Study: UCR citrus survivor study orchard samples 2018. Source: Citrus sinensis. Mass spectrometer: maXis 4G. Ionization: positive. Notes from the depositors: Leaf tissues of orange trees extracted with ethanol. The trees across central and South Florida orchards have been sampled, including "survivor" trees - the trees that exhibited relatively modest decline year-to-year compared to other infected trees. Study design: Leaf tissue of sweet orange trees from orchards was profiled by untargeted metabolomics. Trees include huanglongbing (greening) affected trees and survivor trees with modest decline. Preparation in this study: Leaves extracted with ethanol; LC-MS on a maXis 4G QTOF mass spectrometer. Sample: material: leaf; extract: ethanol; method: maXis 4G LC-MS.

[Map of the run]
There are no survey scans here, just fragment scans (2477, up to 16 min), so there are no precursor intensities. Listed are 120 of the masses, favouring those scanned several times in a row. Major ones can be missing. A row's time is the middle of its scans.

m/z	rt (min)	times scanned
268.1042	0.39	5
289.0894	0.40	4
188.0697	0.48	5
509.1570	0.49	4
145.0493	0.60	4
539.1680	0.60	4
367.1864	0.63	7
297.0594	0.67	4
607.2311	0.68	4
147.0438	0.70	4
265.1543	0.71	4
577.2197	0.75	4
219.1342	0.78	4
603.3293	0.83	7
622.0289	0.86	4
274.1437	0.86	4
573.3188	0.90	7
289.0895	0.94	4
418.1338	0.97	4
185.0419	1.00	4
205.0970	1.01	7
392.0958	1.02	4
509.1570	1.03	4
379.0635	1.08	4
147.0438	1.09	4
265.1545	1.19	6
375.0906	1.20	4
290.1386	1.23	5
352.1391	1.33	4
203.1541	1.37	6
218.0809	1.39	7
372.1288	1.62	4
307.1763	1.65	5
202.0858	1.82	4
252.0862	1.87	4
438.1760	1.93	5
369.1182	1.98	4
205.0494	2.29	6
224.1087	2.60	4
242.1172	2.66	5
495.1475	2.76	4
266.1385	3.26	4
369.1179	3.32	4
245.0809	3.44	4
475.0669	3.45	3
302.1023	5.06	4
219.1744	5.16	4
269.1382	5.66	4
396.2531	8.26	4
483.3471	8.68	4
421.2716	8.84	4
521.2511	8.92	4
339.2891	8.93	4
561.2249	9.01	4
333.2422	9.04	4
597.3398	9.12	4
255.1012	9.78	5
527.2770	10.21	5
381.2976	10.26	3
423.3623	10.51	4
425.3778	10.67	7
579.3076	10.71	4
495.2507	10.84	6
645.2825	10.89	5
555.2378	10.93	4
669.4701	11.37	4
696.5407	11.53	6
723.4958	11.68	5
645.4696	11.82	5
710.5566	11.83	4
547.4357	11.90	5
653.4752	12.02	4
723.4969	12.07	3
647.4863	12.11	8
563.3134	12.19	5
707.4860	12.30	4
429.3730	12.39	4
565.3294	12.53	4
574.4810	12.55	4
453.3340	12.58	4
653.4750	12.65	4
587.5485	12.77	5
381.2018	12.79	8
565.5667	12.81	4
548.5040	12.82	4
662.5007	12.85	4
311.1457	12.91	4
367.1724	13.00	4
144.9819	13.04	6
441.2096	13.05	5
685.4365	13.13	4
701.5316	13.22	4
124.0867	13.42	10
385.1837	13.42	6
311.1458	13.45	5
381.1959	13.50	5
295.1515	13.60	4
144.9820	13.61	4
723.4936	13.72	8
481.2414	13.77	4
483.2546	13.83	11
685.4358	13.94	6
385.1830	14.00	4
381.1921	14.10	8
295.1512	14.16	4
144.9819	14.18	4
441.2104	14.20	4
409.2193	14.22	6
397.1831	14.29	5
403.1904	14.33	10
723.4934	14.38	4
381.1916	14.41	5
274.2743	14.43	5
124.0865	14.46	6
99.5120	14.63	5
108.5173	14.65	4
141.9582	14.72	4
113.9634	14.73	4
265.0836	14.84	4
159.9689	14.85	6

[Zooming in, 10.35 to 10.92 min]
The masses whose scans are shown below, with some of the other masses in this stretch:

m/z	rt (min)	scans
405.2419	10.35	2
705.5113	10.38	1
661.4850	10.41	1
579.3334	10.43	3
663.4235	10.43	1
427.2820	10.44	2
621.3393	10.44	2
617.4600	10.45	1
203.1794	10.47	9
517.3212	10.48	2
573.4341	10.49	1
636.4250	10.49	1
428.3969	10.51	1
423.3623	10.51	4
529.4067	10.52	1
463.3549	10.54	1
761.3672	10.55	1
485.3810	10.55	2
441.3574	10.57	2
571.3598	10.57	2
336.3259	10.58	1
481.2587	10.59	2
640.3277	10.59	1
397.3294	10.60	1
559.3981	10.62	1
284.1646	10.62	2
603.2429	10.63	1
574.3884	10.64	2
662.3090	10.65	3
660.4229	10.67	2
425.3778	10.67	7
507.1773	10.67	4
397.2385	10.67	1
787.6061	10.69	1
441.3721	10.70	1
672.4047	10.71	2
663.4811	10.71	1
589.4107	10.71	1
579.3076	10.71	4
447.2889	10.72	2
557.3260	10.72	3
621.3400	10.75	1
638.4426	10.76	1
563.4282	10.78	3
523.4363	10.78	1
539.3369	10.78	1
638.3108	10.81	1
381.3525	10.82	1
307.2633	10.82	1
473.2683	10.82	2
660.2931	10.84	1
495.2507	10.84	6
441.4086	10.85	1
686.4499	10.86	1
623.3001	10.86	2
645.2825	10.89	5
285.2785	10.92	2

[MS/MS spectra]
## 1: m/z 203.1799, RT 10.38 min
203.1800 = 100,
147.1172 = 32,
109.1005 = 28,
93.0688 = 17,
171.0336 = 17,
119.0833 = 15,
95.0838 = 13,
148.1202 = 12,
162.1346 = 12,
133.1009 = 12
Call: Composition C15H23+; not identified further.

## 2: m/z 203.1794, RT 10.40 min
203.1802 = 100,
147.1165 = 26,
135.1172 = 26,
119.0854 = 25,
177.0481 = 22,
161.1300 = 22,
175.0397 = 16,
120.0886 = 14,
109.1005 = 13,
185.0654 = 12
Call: Composition C15H23+; not identified further.

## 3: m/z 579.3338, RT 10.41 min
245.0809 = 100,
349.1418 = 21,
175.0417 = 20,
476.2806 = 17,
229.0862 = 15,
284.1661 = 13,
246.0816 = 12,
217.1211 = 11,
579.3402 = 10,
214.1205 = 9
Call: No confident match or formula.

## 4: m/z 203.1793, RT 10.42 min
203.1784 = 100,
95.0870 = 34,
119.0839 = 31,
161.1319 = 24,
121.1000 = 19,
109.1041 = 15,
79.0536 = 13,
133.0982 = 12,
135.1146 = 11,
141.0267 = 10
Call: Composition C15H23+; not identified further.

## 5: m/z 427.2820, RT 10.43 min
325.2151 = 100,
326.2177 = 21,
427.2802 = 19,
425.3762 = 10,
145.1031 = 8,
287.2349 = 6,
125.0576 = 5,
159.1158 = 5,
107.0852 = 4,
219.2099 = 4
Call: Likely formula C25H40O4 ([M+Na]+, ion C25H40NaO4+).
Candidates for C25H40O4 [M+Na]+, with the chance of each:
  CCC(C)C(=O)OC1CC(C)CC2C(C)=CC(C)C(CCC3CCCC(=O)O3)C12 6%
  CCC(C)C(=O)OC12CC3CC(C4(O)CCCC4)(C1)CC(C1(O)CCCC1)(C3)C2 4%
  other 90%
Annotated peaks:
  m/z 107.0852 C8H11+
  m/z 125.0576 C5H10NaO2+
  m/z 159.1158 C12H15+
  m/z 219.2099 C16H27+
  m/z 325.2151 C22H29O2+
  m/z 427.2802 C25H40NaO4+ precursor

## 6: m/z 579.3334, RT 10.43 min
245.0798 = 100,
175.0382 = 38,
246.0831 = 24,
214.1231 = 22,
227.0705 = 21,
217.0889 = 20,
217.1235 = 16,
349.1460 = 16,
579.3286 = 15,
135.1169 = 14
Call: Fragments with one fitting formula: 135.1169 C10H15+.

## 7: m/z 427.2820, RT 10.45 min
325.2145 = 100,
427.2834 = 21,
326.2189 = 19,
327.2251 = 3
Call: Likely formula C25H40O4 ([M+Na]+, ion C25H40NaO4+).
Candidates for C25H40O4 [M+Na]+, with the chance of each:
  CCC(C)C(=O)OC1CC(C)CC2C(C)=CC(C)C(CCC3CCCC(=O)O3)C12 6%
  CCC(C)C(=O)OC12CC3CC(C4(O)CCCC4)(C1)CC(C1(O)CCCC1)(C3)C2 4%
  other 90%

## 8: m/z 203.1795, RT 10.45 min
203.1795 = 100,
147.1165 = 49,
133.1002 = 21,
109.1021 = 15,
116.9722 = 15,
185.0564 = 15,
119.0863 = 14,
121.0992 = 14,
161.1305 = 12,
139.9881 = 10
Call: Composition C15H23+; not identified further.

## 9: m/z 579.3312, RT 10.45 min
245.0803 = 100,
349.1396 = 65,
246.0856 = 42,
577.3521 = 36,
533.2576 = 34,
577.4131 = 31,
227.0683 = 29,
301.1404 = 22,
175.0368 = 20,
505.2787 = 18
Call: No annotation.

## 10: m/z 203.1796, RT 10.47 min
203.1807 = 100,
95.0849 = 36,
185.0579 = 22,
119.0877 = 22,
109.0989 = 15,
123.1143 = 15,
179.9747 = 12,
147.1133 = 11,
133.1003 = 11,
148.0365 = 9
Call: Fragments with one fitting formula: 133.1003 C10H13+, 95.0849 C7H11+.

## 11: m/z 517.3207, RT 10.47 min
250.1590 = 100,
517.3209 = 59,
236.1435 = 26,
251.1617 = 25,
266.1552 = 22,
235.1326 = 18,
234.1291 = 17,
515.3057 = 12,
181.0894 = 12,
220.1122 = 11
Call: Likely formula C36H40N2O ([M+H]+, ion C36H41N2O+). This scan alone may not settle the call.
Annotated peaks:
  m/z 220.1122 C16H14N+
  m/z 236.1435 C17H18N+
  m/z 250.1590 C18H20N+
  m/z 517.3209 C36H41N2O+ precursor

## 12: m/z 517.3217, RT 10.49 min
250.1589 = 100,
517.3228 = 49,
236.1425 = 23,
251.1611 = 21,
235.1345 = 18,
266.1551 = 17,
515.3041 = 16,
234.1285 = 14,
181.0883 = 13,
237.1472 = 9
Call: Likely formula C36H40N2O ([M+H]+, ion C36H41N2O+). This scan alone may not settle the call.
Annotated peaks:
  m/z 181.0883 C13H11N+•
  m/z 235.1345 C17H17N+•
  m/z 236.1425 C17H18N+
  m/z 250.1589 C18H20N+
  m/z 517.3228 C36H41N2O+ precursor

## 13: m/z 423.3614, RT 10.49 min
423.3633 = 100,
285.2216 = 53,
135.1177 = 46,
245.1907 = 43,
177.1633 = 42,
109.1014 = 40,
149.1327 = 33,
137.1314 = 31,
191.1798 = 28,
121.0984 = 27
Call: Tentative composition C30H47O+.

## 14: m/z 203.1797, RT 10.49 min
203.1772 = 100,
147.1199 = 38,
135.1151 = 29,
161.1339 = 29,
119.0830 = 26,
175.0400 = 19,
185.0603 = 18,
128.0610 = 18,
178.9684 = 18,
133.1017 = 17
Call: Unassigned.

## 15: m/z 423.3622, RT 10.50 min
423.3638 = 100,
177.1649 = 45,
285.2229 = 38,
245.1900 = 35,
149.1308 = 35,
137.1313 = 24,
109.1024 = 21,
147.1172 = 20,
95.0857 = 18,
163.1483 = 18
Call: Fragments with one fitting formula: 163.1483 C12H19+, 147.1172 C11H15+, 95.0857 C7H11+.

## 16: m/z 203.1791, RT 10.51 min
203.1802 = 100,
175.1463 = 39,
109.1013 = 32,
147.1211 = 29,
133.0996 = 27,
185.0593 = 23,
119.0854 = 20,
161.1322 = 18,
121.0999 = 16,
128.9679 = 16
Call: Composition C15H23+; not identified further.

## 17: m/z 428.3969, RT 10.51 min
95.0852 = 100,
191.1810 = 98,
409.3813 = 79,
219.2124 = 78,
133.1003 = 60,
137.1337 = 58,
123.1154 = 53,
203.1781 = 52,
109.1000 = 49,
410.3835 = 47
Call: Tentative composition C30H51O+. What was isolated is the M+1 isotope of that ion.

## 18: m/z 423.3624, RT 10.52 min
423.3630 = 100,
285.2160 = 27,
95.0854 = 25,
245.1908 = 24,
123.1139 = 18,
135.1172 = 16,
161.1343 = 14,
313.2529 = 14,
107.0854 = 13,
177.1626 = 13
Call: Tentative composition C30H47O+.

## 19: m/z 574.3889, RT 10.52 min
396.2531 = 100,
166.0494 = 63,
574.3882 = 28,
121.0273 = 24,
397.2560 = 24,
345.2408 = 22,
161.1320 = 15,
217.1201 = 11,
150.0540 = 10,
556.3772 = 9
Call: Fragments with one fitting formula: 161.1320 C12H17+.

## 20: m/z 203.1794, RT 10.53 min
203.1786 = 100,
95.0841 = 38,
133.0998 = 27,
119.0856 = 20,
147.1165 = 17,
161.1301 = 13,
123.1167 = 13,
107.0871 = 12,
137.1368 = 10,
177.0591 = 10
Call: Composition C15H23+; not identified further.

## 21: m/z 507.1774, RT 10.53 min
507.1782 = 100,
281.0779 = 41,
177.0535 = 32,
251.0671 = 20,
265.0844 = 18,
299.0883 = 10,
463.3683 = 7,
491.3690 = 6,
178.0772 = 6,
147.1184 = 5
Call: Tentative composition C30H28NaO6+.
Annotated peaks:
  m/z 177.0535 C10H9O3+
  m/z 178.0772 C14H10+•
  m/z 251.0671 C14H12NaO3+
  m/z 265.0844 C17H13O3+
  m/z 281.0779 C15H14NaO4+
  m/z 299.0883 C15H16NaO5+
  m/z 507.1782 C30H28NaO6+ precursor

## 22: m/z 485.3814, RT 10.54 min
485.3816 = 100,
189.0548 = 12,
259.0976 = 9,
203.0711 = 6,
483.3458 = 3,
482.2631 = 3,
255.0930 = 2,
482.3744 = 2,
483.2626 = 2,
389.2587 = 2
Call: Tentative composition C26H54NaO6+. Another ion of the same compound would help confirm this.

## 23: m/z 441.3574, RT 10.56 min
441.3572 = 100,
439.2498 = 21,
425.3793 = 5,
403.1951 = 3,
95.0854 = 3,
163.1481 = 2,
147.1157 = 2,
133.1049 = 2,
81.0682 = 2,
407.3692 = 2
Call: Losses from the precursor: H2S to 407.3692. Fragments with one fitting formula: 163.1481 C12H19+, 95.0854 C7H11+.

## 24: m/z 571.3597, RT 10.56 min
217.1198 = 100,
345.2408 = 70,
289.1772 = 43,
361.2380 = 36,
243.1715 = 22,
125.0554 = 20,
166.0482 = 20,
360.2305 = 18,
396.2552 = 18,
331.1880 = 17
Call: Tentative composition C32H52NaO7+.
Annotated peaks:
  m/z 217.1198 C12H18NaO2+
  m/z 243.1715 C15H24NaO+
  m/z 289.1772 C16H26NaO3+
  m/z 360.2305 C22H32O4+•
  m/z 361.2380 C22H33O4+

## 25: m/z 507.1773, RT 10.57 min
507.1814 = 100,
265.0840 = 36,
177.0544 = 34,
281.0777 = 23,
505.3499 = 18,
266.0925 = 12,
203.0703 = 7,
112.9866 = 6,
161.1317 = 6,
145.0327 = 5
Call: Fragments with one fitting formula: 161.1317 C12H17+.

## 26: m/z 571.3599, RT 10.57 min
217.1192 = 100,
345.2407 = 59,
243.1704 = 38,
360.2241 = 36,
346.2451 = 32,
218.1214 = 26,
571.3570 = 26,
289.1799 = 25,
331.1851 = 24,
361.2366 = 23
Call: Unknown.

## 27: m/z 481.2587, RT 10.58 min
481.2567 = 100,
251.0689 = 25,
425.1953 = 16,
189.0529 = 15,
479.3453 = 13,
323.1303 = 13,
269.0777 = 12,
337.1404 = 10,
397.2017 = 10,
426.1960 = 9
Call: Losses from the precursor: C4H8 to 425.1953.

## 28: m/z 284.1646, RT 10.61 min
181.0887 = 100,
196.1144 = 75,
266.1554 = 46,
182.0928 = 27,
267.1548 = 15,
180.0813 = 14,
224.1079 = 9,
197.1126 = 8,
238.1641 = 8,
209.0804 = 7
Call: Composition C18H22NO2+; not identified further. This scan alone may not settle the call.

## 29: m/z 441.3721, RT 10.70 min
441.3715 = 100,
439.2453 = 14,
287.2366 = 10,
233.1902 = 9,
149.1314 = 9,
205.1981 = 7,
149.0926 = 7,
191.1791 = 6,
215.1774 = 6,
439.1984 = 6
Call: Tentative composition C30H49O2+.

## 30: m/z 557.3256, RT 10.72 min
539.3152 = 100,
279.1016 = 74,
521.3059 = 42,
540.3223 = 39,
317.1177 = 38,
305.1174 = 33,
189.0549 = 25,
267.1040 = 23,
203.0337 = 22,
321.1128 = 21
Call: Losses from the precursor: H2O to 539.3152. Formula candidates: C31H50NaO5S+, score 0.10.

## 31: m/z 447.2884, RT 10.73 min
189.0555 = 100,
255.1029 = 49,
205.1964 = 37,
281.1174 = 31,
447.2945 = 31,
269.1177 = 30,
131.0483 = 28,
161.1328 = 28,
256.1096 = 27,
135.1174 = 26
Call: Fragments with one fitting formula: 161.1328 C12H17+.

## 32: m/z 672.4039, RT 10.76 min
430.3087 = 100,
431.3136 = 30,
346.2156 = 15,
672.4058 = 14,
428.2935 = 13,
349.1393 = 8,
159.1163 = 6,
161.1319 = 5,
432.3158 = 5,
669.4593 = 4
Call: Fragments with one fitting formula: 161.1319 C12H17+, 159.1163 C12H15+.

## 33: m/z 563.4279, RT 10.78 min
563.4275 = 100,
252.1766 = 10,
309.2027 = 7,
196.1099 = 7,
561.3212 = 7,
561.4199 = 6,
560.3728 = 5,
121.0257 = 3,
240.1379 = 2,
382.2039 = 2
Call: Tentative composition C32H60NaO6+.

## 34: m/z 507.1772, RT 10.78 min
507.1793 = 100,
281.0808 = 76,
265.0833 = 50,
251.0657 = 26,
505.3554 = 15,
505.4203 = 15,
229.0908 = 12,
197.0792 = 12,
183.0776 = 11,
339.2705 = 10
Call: No annotation.

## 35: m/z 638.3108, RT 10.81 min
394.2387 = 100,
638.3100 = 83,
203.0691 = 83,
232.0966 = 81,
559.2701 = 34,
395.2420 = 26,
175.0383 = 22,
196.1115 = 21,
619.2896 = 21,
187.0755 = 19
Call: Formula candidates: C31H48N3O9S+, score 0.24.

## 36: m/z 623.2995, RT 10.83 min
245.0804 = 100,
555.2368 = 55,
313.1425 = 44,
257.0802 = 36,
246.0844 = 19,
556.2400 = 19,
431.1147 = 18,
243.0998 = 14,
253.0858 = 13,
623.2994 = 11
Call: Likely formula C39H42O7 ([M+H]+, ion C39H43O7+).
Annotated peaks:
  m/z 243.0998 C15H15O3+
  m/z 245.0804 C14H13O4+
  m/z 253.0858 C16H13O3+
  m/z 257.0802 C15H13O4+
  m/z 313.1425 C19H21O4+
  m/z 555.2368 C34H35O7+ (C5H8 lost)
  m/z 623.2994 C39H43O7+ precursor

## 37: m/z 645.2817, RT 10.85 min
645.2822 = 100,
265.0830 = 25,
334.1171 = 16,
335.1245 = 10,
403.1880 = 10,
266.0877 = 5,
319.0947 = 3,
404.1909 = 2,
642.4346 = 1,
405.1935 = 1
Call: Elutes with scan 36, and the two masses fit one molecule, C39H42O7, as [M+H]+ there and [M+Na]+ here. So this ion is probably C39H42NaO7+.
Annotated peaks:
  m/z 265.0830 C15H14NaO3+
  m/z 334.1171 C19H19NaO4+•
  m/z 335.1245 C19H20NaO4+
  m/z 645.2822 C39H42NaO7+ precursor

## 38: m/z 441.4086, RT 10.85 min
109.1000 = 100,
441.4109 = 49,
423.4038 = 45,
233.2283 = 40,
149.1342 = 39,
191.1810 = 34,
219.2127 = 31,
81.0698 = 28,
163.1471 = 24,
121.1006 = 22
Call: Composition C31H53O+; not identified further. This scan alone may not settle the call.

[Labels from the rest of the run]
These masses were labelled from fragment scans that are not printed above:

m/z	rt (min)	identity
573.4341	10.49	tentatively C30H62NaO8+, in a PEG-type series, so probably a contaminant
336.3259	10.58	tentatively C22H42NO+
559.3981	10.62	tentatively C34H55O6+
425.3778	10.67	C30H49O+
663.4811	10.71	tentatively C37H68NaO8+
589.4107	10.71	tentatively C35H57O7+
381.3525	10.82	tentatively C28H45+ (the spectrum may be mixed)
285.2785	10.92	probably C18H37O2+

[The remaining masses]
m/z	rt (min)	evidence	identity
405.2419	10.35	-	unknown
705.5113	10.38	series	likely an ethoxylated polymer, in a series with steps of C2H4O
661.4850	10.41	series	likely an ethoxylated polymer, in a series with steps of C2H4O
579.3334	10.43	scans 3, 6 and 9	unknown
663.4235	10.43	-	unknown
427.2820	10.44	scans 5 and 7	probably C25H40O4 [M+Na]+
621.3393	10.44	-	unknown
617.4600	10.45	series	likely an ethoxylated polymer, in a series with steps of C2H4O
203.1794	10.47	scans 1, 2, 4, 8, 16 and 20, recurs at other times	probably C15H23+ (perhaps background, or a peak's tail)
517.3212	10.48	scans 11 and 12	probably C36H40N2O [M+H]+
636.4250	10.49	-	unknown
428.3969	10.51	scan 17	perhaps an isotope peak of C30H51O+
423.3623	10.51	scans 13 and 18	tentatively C30H47O+
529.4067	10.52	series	likely an ethoxylated polymer, in a series with steps of C2H4O
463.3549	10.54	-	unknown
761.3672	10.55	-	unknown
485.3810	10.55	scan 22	tentatively C26H54NaO6+, in a PEG-type series, so probably a contaminant
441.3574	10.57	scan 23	unknown
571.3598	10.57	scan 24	tentatively C32H52NaO7+
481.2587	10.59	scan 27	unknown
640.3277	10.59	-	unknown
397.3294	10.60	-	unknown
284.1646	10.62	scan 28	probably C18H22NO2+
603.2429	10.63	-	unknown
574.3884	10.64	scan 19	unknown
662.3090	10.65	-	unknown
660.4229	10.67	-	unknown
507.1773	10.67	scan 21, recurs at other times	tentatively C30H28NaO6+ (perhaps background, or a peak's tail)
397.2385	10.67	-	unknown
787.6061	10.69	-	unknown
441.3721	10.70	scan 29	tentatively C30H49O2+
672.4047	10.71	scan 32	unknown
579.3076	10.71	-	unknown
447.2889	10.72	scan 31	unknown
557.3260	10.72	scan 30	unknown
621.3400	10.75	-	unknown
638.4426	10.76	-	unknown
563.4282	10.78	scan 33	tentatively C32H60NaO6+
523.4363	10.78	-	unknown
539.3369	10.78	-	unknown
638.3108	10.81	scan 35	unknown
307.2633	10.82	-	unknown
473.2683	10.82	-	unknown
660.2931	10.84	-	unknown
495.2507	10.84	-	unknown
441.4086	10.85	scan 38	probably C31H53O+
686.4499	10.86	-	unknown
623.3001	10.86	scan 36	probably C39H42O7 [M+H]+
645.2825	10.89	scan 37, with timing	probably [M+Na]+ of the molecule that gives 623.3001 (C39H42O7)

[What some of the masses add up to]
- At 10.86 min, 2 masses probably come from one molecule, C39H42O7: 623.3001 [M+H]+ and 645.2825 [M+Na]+.